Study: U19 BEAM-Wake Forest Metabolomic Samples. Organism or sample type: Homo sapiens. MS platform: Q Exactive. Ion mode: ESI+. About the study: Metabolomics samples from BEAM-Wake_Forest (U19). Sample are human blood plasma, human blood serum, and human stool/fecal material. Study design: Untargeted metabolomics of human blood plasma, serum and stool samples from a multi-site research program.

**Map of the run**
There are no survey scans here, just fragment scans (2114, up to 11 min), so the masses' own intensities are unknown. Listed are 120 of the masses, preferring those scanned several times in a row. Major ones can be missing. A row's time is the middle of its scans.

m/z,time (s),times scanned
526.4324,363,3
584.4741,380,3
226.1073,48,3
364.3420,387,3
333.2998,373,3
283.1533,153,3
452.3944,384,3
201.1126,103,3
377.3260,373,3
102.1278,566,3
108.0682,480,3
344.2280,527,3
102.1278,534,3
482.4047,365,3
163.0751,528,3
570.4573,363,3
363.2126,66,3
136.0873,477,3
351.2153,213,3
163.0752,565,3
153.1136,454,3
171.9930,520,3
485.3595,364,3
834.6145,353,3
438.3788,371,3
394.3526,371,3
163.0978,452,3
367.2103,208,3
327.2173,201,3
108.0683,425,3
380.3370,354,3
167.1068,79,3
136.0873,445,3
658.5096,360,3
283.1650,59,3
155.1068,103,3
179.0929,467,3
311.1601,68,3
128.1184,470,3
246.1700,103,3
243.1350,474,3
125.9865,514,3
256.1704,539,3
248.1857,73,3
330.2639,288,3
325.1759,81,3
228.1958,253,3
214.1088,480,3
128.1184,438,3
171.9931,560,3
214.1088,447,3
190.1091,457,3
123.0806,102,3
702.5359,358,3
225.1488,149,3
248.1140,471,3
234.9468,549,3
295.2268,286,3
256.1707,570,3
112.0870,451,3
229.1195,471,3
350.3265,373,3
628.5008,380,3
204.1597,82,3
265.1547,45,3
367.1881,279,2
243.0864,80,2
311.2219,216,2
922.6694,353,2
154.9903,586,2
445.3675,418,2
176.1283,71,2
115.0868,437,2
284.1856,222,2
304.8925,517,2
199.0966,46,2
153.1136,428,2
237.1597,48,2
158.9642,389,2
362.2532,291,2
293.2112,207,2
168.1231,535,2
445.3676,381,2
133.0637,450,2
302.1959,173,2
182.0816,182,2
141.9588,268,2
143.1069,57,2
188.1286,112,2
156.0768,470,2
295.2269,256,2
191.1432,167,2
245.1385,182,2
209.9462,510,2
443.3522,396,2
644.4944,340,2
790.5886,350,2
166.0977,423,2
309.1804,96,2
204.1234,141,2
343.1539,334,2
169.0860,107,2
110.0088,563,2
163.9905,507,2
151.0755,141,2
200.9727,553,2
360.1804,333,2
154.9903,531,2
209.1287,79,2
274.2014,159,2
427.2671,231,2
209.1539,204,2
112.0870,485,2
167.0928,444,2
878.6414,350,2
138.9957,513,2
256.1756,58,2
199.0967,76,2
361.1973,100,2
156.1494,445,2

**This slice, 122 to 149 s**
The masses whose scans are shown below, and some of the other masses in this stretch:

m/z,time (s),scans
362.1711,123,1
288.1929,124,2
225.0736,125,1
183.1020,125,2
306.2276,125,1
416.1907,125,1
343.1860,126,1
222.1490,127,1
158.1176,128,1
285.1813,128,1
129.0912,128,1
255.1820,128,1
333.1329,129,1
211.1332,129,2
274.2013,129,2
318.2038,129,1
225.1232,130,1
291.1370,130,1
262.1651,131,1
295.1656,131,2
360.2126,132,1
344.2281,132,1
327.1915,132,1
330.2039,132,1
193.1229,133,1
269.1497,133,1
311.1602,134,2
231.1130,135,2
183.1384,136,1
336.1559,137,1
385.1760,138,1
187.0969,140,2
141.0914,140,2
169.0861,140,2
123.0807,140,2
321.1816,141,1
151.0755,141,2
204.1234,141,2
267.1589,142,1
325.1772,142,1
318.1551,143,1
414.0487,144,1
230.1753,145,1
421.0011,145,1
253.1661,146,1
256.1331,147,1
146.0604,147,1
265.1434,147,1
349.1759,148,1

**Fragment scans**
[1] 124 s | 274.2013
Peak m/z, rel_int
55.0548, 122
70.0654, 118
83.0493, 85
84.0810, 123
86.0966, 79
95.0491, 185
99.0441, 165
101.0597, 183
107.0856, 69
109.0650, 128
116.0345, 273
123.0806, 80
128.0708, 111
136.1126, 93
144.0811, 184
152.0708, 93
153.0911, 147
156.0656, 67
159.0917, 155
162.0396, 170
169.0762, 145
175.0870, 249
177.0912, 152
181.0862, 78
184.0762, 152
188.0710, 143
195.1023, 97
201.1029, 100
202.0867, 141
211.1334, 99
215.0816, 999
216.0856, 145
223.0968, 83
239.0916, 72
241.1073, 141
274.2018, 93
Ion formula probably C14H28NO4+. A better scan would help confirm this. Much of the strong signal is not assigned to this ion.

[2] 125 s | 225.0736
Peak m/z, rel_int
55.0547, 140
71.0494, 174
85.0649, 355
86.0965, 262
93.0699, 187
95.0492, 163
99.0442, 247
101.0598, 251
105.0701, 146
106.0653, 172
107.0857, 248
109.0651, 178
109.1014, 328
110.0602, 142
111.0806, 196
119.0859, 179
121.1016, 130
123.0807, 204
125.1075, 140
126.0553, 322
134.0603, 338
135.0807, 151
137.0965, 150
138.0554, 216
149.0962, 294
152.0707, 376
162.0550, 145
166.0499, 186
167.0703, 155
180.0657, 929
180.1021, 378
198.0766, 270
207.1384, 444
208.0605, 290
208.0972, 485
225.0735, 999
Low-mass fragments fit 152.0707 C8H10NO2+, 123.0807 C8H11O+, 111.0806 C7H11O+, 109.0651 C7H9O+, 106.0653 C7H8N+, 101.0598 C5H9O2+, 99.0442 C5H7O2+, 95.0492 C6H7O+, 93.0699 C7H9+, 85.0649 C5H9O+, 71.0494 C4H7O+, 55.0547 C4H7+.

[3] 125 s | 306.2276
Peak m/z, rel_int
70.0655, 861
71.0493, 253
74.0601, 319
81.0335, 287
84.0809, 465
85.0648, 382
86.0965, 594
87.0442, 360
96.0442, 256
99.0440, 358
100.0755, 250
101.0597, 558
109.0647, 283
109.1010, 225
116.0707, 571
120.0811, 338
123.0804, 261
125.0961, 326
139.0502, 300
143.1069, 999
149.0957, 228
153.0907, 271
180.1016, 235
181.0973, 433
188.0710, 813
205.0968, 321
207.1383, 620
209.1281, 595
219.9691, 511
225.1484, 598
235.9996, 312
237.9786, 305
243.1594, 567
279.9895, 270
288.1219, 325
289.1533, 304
Ion formula probably C15H32NO5+. Estimated probability 0.59.
Peak assignments: 70.0655 C4H8N+; 71.0493 C4H7O+; 74.0601 C3H8NO+; 81.0335 C5H5O+; 84.0809 C5H10N+; 85.0648 C5H9O+; 86.0965 C5H12N+; 87.0442 C4H7O2+; 96.0442 C5H6NO+; 99.0440 C5H7O2+; 100.0755 C5H10NO+; 101.0597 C5H9O2+; 109.0647 C7H9O+; 109.1010 C8H13+; 116.0707 C5H10NO2+ loss of C10H22O3; 120.0811 C8H10N+; 123.0804 C8H11O+; 125.0961 C8H13O+; 143.1069 C8H15O2+ loss of C7H17NO3; 149.0957 C10H13O+; 153.0907 C9H13O2+; 207.1383 C13H19O2+; 225.1484 C13H21O3+; 243.1594 C13H23O4+

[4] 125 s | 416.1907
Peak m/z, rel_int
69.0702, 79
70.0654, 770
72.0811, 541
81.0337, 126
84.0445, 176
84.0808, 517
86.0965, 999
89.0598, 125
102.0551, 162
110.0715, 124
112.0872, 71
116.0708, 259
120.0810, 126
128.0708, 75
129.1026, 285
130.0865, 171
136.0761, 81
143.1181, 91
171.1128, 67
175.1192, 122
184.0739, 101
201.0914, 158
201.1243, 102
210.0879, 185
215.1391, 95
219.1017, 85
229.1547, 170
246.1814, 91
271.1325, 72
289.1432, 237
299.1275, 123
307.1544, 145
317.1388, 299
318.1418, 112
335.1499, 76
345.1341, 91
Ion formula probably C19H30NO9+. Another ion of the same compound would help confirm this. Estimated probability 0.54.
Peak assignments: 69.0702 C5H9+; 70.0654 C4H8N+; 72.0811 C4H10N+; 81.0337 C5H5O+; 84.0445 C4H6NO+; 84.0808 C5H10N+; 86.0965 C5H12N+; 89.0598 C4H9O2+; 102.0551 C4H8NO2+; 116.0708 C5H10NO2+; 120.0810 C8H10N+; 128.0708 C6H10NO2+; 130.0865 C6H12NO2+; 136.0761 C8H10NO+; 201.0914 C13H13O2+; 210.0879 C11H14O4+•; 219.1017 C13H15O3+ loss of C6H15NO6; 271.1325 C17H19O3+; 289.1432 C17H21O4+; 299.1275 C18H19O4+; 307.1544 C17H23O5+ loss of C2H7NO4; 317.1388 C18H21O5+; 335.1499 C18H23O6+; 345.1341 C19H21O6+

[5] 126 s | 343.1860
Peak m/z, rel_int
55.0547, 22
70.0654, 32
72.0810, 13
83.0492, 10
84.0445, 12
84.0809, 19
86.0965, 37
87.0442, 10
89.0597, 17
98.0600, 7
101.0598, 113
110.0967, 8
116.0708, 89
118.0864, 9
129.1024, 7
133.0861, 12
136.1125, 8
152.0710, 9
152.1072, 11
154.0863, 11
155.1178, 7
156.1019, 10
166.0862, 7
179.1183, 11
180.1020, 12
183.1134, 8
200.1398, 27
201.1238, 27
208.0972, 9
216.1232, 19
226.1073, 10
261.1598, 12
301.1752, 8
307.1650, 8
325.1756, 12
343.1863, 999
Ion formula probably C16H27N2O6+. A better scan would help confirm this. Estimated probability 0.80.
Peak assignments: 55.0547 C4H7+; 70.0654 C4H8N+; 72.0810 C4H10N+; 83.0492 C5H7O+; 84.0445 C4H6NO+; 84.0809 C5H10N+; 86.0965 C5H12N+; 87.0442 C4H7O2+; 89.0597 C4H9O2+; 98.0600 C5H8NO+; 101.0598 C5H9O2+; 110.0967 C7H12N+; 116.0708 C5H10NO2+; 118.0864 C5H12NO2+; 129.1024 C6H13N2O+; 133.0861 C6H13O3+; 136.1125 C9H14N+; 152.0710 C8H10NO2+ loss of C8H17NO4; 152.1072 C9H14NO+ loss of C7H13NO5; 154.0863 C8H12NO2+ loss of C8H15NO4; 155.1178 C8H15N2O+ loss of C8H12O5; 156.1019 C8H14NO2+ loss of C8H13NO4; 166.0862 C9H12NO2+ loss of C7H15NO4; 179.1183 C10H15N2O+ loss of C6H12O5; 180.1020 C10H14NO2+ loss of C6H13NO4; 183.1134 C9H15N2O2+ loss of C7H12O4; 201.1238 C9H17N2O3+ loss of C7H10O3; 208.0972 C11H14NO3+ loss of C5H13NO3; 216.1232 C10H18NO4+ loss of C6H9NO2; 226.1073 C11H16NO4+ loss of C5H11NO2; 261.1598 C15H21N2O2+; 301.1752 C14H25N2O5+ loss of C2H2O; 307.1650 C16H23N2O4+ loss of 2 H2O; 325.1756 C16H25N2O5+ loss of H2O; 343.1863 C16H27N2O6+ precursor

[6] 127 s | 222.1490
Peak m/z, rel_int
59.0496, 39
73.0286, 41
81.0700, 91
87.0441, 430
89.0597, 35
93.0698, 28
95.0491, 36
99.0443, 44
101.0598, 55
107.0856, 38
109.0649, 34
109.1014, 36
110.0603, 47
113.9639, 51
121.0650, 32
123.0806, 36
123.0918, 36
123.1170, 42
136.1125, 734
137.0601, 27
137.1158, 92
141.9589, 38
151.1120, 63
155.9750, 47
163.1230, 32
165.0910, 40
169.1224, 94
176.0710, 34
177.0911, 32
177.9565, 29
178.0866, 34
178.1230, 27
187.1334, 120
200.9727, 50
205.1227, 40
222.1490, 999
Ion formula probably C13H20NO2+. Estimated probability 0.72.
Peak assignments: 59.0496 C3H7O+ loss of C10H13NO; 73.0286 C3H5O2+ loss of C10H15N; 81.0700 C6H9+ loss of C7H11NO2; 87.0441 C4H7O2+ loss of C9H13N; 95.0491 C6H7O+ loss of C7H13NO; 99.0443 C5H7O2+ loss of C8H13N; 101.0598 C5H9O2+ loss of C8H11N; 107.0856 C8H11+ loss of C5H9NO2; 109.0649 C7H9O+ loss of C6H11NO; 109.1014 C8H13+ loss of C5H7NO2; 110.0603 C6H8NO+ loss of C7H12O; 121.0650 C8H9O+ loss of C5H11NO; 123.0806 C8H11O+ loss of C5H9NO; 123.1170 C9H15+ loss of C4H5NO2; 136.1125 C9H14N+ loss of C4H6O2; 151.1120 C10H15O+ loss of C3H5NO; 165.0910 C10H13O2+ loss of C3H7N; 169.1224 C10H17O2+ loss of C3H3N; 177.0911 C11H13O2+ loss of C2H7N; 178.0866 C10H12NO2+ loss of C3H8; 205.1227 C13H17O2+ loss of NH3; 222.1490 C13H20NO2+ precursor

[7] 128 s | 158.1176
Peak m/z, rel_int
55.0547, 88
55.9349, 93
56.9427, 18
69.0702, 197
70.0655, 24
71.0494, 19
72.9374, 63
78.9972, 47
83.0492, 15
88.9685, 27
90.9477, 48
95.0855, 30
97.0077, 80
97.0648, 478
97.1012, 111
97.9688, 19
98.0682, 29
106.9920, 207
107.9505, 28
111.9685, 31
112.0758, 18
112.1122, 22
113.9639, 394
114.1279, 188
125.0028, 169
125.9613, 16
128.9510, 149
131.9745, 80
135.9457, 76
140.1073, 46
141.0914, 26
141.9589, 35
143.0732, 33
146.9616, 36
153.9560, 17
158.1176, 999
Likely formula C8H15NO2 ([M+H]+, ion C8H16NO2+).

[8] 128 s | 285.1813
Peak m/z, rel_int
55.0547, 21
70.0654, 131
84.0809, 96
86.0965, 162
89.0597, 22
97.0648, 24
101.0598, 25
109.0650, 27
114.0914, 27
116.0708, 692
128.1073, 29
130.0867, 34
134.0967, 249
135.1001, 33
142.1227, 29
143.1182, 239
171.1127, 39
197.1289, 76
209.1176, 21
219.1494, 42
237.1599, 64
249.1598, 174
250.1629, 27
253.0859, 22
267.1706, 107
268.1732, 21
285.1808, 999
Ion formula probably C14H25N2O4+. Estimated probability 0.82.
Peak assignments: 70.0654 C4H8N+; 84.0809 C5H10N+; 86.0965 C5H12N+ loss of C9H13NO4; 116.0708 C5H10NO2+ loss of C9H15NO2; 128.1073 C7H14NO+ loss of C7H11NO3; 130.0867 C6H12NO2+ loss of C8H13NO2; 134.0967 C9H12N+ loss of C5H13NO4; 142.1227 C8H16NO+ loss of C6H9NO3; 143.1182 C7H15N2O+ loss of C7H10O3; 171.1127 C8H15N2O2+ loss of C6H10O2; 197.1289 C10H17N2O2+ loss of C4H8O2; 219.1494 C13H19N2O+; 237.1599 C13H21N2O2+ loss of CH4O2; 249.1598 C14H21N2O2+ loss of 2 H2O; 267.1706 C14H23N2O3+ loss of H2O; 285.1808 C14H25N2O4+ precursor

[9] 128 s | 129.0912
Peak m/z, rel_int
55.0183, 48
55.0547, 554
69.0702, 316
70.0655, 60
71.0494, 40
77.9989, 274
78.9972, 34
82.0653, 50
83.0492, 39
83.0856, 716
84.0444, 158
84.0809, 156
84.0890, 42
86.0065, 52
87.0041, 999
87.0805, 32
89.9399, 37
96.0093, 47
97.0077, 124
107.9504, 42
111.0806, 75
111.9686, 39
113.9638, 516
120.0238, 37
Neutral losses: CH2O2 to 83.0856, C2H4O2 to 69.0702. Low-mass fragments fit 111.0806 C7H11O+, 84.0809 C5H10N+, 84.0444 C4H6NO+, 83.0856 C6H11+, 82.0653 C5H8N+, 70.0655 C4H8N+, 69.0702 C5H9+, 55.0547 C4H7+. Often a marker: 84.0809 (lysine or pipecolate immonium), 84.0444 (glutamate or glutamine fragment); isomers are possible.

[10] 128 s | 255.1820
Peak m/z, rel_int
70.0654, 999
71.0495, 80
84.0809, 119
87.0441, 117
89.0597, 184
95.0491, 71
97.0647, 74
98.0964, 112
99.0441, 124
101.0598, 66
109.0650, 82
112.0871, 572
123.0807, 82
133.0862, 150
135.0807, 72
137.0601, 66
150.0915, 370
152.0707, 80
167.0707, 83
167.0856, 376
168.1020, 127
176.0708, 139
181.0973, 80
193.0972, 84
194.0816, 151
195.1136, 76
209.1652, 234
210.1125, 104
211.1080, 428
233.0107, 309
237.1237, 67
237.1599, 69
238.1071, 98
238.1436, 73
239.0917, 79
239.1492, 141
Low-mass fragments fit 152.0707 C8H10NO2+, 150.0915 C9H12NO+, 112.0871 C5H10N3+, 98.0964 C6H12N+, 84.0809 C5H10N+, 70.0654 C4H8N+. Often a marker: 70.0654 (proline immonium); isomers are possible.

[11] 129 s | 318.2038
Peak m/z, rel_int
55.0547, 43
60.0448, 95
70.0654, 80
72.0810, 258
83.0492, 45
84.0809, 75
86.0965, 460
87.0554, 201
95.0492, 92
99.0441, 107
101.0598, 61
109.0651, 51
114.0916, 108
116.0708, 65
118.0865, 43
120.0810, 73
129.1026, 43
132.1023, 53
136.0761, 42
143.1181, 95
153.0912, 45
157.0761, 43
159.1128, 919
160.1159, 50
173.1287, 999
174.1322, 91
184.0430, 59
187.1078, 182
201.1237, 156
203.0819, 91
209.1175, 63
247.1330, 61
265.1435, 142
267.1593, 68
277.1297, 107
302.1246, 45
Likely formula C14H27N3O5 ([M+H]+, ion C14H28N3O5+). Estimated probability 0.95. Likely class: Carboxylic acids and derivatives.
Ranked candidates for C14H27N3O5 [M+H]+: Ser-Val-Ile, CCC(C)C(NC(=O)C(NC(=O)C(N)CO)C(C)C)C(=O)O (0.20); Ser-Val-Leu, CC(C)CC(NC(=O)C(NC(=O)C(N)CO)C(C)C)C(=O)O (0.15); Ser-Leu-Val, CC(C)CC(NC(=O)C(N)CO)C(=O)NC(C(=O)O)C(C)C (0.07); not listed (0.58)
Peak assignments: 55.0547 C4H7+; 60.0448 C2H6NO+; 70.0654 C4H8N+; 72.0810 C4H10N+; 83.0492 C5H7O+; 84.0809 C5H10N+; 86.0965 C5H12N+; 87.0554 C3H7N2O+; 95.0492 C6H7O+; 99.0441 C5H7O2+; 101.0598 C5H9O2+; 109.0651 C7H9O+; 114.0916 C6H12NO+; 116.0708 C5H10NO2+; 118.0865 C5H12NO2+; 120.0810 C8H10N+; 129.1026 C6H13N2O+ loss of C8H15NO4; 132.1023 C6H14NO2+ loss of C8H14N2O3; 136.0761 C8H10NO+; 143.1181 C7H15N2O+ loss of C7H13NO4; 153.0912 C9H13O2+ loss of C5H15N3O3; 157.0761 C10H9N2+; 159.1128 C7H15N2O2+ loss of C7H13NO3; 173.1287 C8H17N2O2+ loss of C6H11NO3; 187.1078 C8H15N2O3+ loss of C6H13NO2; 201.1237 C9H17N2O3+ loss of C5H11NO2; 209.1175 C12H17O3+

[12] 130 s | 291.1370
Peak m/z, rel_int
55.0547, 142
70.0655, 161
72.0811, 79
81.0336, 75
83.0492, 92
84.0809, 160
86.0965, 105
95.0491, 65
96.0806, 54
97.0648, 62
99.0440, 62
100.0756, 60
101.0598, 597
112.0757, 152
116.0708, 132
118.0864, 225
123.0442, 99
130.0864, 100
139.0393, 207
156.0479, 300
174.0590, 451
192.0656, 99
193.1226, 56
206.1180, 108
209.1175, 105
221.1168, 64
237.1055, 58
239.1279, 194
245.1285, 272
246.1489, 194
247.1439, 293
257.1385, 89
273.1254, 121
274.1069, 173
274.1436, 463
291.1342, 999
Low-mass fragments fit 130.0864 C6H12NO2+, 123.0442 C7H7O2+, 118.0864 C5H12NO2+, 116.0708 C5H10NO2+, 112.0757 C6H10NO+, 101.0598 C5H9O2+, 100.0756 C5H10NO+, 99.0440 C5H7O2+, 97.0648 C6H9O+, 96.0806 C6H10N+, 95.0491 C6H7O+, 86.0965 C5H12N+, 84.0809 C5H10N+, 83.0492 C5H7O+, 81.0336 C5H5O+, 72.0811 C4H10N+, 70.0655 C4H8N+, 55.0547 C4H7+. Often a marker: 86.0965 (leucine or isoleucine immonium), 84.0809 (lysine or pipecolate immonium), 70.0655 (proline immonium); isomers are possible.

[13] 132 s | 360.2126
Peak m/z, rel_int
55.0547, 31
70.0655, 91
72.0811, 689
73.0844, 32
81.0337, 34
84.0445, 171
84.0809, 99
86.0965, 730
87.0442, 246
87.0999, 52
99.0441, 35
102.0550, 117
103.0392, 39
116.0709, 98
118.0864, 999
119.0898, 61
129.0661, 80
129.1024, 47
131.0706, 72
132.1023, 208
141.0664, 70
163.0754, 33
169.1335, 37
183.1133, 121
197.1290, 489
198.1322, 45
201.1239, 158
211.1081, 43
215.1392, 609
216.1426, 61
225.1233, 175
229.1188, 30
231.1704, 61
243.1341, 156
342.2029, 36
Tentatively Glu-Ile-Val, CCC(C)C(NC(=O)C(N)CCC(=O)O)C(=O)NC(C(=O)O)C(C)C or a related isomer (C16H29N3O6, [M+H]+). Estimated probability 0.51. Likely class: Polypeptides.
Ranked candidates for C16H29N3O6 [M+H]+: Glu-Ile-Val, CCC(C)C(NC(=O)C(N)CCC(=O)O)C(=O)NC(C(=O)O)C(C)C (0.34); Glu-Leu-Val, CC(C)CC(NC(=O)C(N)CCC(=O)O)C(=O)NC(C(=O)O)C(C)C (0.09); not listed (0.57)
Peak assignments: 70.0655 C4H8N+; 72.0811 C4H10N+; 84.0445 C4H6NO+; 84.0809 C5H10N+; 86.0965 C5H12N+; 87.0442 C4H7O2+; 102.0550 C4H8NO2+; 116.0709 C5H10NO2+; 118.0864 C5H12NO2+; 129.0661 C5H9N2O2+; 129.1024 C6H13N2O+; 131.0706 C6H11O3+; 132.1023 C6H14NO2+; 141.0664 C6H9N2O2+; 183.1133 C9H15N2O2+ loss of C7H15NO4; 197.1290 C10H17N2O2+ loss of C6H13NO4; 201.1239 C9H17N2O3+ loss of C7H13NO3; 211.1081 C10H15N2O3+ loss of C6H15NO3; 215.1392 C10H19N2O3+ loss of C6H11NO3; 225.1233 C11H17N2O3+ loss of C5H13NO3; 231.1704 C11H23N2O3+ loss of C5H7NO3; 243.1341 C11H19N2O4+ loss of C5H11NO2

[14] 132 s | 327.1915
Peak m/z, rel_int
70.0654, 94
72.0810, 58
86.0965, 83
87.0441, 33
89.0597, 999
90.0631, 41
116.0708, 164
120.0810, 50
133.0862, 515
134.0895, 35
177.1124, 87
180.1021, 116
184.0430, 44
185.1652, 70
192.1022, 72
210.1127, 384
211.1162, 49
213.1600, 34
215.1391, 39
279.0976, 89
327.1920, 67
Likely formula C16H26N2O5 ([M+H]+, ion C16H27N2O5+). Estimated probability 0.77.
Peak assignments: 70.0654 C4H8N+; 72.0810 C4H10N+; 86.0965 C5H12N+; 89.0597 C4H9O2+; 116.0708 C5H10NO2+; 120.0810 C8H10N+; 133.0862 C6H13O3+ loss of C10H14N2O2; 177.1124 C8H17O4+ loss of C8H10N2O; 180.1021 C10H14NO2+ loss of C6H13NO3; 185.1652 C10H21N2O+ loss of C6H6O4; 192.1022 C11H14NO2+ loss of C5H13NO3; 210.1127 C11H16NO3+ loss of C5H11NO2; 327.1920 C16H27N2O5+ precursor

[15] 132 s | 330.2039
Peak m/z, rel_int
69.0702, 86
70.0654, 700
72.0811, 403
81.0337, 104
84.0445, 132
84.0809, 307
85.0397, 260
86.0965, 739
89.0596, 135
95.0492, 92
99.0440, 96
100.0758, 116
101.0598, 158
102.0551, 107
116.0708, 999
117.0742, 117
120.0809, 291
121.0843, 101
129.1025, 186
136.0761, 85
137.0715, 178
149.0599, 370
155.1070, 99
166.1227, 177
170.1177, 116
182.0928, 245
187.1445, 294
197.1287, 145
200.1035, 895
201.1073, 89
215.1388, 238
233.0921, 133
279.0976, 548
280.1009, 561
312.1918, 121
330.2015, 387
Low-mass fragments fit 170.1177 C9H16NO2+, 166.1227 C10H16NO+, 155.1070 C9H15O2+, 137.0715 C7H9N2O+, 136.0761 C8H10NO+, 129.1025 C6H13N2O+, 120.0809 C8H10N+, 116.0708 C5H10NO2+, 102.0551 C4H8NO2+, 101.0598 C5H9O2+, 100.0758 C5H10NO+, 99.0440 C5H7O2+, 95.0492 C6H7O+, 89.0596 C4H9O2+, 86.0965 C5H12N+, 85.0397 C3H5N2O+, 84.0809 C5H10N+, 84.0445 C4H6NO+, 81.0337 C5H5O+, 72.0811 C4H10N+, 70.0654 C4H8N+, 69.0702 C5H9+. Often a marker: 120.0809 (phenylalanine immonium), 86.0965 (leucine or isoleucine immonium), 84.0809 (lysine or pipecolate immonium); isomers are possible.

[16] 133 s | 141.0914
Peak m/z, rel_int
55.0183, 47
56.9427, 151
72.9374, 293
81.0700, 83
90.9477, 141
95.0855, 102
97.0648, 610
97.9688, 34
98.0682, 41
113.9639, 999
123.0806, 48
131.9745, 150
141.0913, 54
Ion formula C8H13O2+; adduct and structure open. Much of the strong signal is not assigned to this ion.

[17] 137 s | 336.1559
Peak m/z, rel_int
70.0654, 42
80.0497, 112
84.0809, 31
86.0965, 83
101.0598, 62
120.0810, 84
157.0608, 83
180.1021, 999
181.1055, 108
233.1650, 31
Low-mass fragments fit 157.0608 C6H9N2O3+, 120.0810 C8H10N+, 101.0598 C5H9O2+, 86.0965 C5H12N+, 80.0497 C5H6N+. Tentative formulas, best first: C16H22N3O5+ 0.39.

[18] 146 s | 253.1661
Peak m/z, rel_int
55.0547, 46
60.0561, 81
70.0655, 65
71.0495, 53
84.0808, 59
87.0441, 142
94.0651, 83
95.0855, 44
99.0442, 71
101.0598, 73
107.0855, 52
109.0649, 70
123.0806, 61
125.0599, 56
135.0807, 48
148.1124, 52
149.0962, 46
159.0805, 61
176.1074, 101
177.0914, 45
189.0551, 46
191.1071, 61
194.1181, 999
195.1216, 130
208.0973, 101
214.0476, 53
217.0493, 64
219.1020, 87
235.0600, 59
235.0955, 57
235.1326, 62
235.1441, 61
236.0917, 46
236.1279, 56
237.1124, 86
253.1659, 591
Low-mass fragments fit 148.1124 C10H14N+, 107.0855 C8H11+, 94.0651 C6H8N+, 84.0808 C5H10N+, 70.0655 C4H8N+. Tentative formulas, best first: C12H21N4O2+ 0.32.

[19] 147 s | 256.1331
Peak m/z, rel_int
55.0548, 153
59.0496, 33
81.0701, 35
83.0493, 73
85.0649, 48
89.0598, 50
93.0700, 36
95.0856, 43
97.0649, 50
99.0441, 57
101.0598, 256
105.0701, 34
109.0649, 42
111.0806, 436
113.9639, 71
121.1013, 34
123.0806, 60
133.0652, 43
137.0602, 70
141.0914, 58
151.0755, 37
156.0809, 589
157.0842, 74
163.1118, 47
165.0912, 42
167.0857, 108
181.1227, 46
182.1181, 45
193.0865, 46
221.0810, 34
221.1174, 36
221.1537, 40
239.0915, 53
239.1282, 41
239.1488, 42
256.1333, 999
Likely formula C16H18NO2 ([M]+, ion C16H18NO2+). Estimated probability 0.80.
Ranked candidates for C16H18NO2 [M]+: O=C(O)CCCC[n+]1ccc(-c2ccccc2)cc1 (in silico) (0.16); not listed (0.84)
Peak assignments: 55.0548 C4H7+; 59.0496 C3H7O+ loss of C13H11NO; 81.0701 C6H9+ loss of C10H9NO2; 83.0493 C5H7O+ loss of C11H11NO; 85.0649 C5H9O+ loss of C11H9NO; 93.0700 C7H9+ loss of C9H9NO2; 95.0856 C7H11+ loss of C9H7NO2; 97.0649 C6H9O+ loss of C10H9NO; 99.0441 C5H7O2+ loss of C11H11N; 101.0598 C5H9O2+ loss of C11H9N; 105.0701 C8H9+ loss of C8H9NO2; 109.0649 C7H9O+ loss of C9H9NO; 111.0806 C7H11O+ loss of C9H7NO; 121.1013 C9H13+ loss of C7H5NO2; 123.0806 C8H11O+ loss of C8H7NO; 133.0652 C9H9O+ loss of C7H9NO; 137.0602 C8H9O2+ loss of C8H9N; 141.0914 C8H13O2+ loss of C8H5N; 151.0755 C9H11O2+ loss of C7H7N; 156.0809 C11H10N+ loss of C5H8O2; 163.1118 C11H15O+ loss of C5H3NO; 165.0912 C10H13O2+ loss of C6H5N; 167.0857 C13H11+ loss of C3H7NO2; 256.1333 C16H18NO2+ precursor

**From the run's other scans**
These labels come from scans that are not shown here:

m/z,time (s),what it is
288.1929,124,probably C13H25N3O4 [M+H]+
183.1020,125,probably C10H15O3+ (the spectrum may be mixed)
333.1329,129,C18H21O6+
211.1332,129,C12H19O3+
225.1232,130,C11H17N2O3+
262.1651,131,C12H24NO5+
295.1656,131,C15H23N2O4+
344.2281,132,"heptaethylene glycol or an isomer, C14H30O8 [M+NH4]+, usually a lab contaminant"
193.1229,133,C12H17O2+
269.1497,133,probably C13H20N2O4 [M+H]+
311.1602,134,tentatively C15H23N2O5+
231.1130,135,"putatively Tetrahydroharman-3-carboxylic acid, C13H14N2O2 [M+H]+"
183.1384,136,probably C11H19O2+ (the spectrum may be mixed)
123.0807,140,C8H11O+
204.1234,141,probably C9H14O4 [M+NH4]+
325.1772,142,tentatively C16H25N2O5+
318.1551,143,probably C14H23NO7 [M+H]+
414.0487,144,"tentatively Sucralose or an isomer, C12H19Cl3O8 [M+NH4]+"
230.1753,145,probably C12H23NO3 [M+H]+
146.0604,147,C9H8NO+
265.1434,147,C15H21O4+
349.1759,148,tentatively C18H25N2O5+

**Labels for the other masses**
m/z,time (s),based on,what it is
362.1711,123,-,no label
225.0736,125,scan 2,no label
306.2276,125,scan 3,tentatively C15H32NO5+
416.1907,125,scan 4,tentatively C19H30NO9+
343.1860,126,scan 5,tentatively C16H27N2O6+
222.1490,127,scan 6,tentatively C13H20NO2+
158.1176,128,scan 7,probably C8H15NO2 [M+H]+
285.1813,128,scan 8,tentatively C14H25N2O4+
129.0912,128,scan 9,no label
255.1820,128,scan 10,no label
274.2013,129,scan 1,tentatively C14H28NO4+ (the spectrum may be mixed)
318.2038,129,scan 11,probably C14H27N3O5 [M+H]+
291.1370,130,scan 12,no label
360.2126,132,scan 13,"tentatively Glu-Ile-Val or an isomer, C16H29N3O6 [M+H]+"
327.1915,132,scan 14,probably C16H26N2O5 [M+H]+
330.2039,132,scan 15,no label
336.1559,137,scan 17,no label
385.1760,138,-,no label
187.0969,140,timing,probably [M+H]+ of the molecule that gives 204.1234 (C9H14O4)
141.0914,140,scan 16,probably C8H13O2+ (the spectrum may be mixed)
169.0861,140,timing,probably [M+H-H2O]+ of the molecule that gives 204.1234 (C9H14O4)
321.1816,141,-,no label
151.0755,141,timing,probably [M+H-2H2O]+ of the molecule that gives 204.1234 (C9H14O4)
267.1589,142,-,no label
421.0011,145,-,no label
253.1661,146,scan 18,no label
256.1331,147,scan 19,probably C16H18NO2 [M]+

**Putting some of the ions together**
- At 141 s, 4 masses probably come from one molecule, C9H14O4: 204.1234 [M+NH4]+, 187.0969 [M+H]+, 169.0861 [M+H-H2O]+ and 151.0755 [M+H-2H2O]+.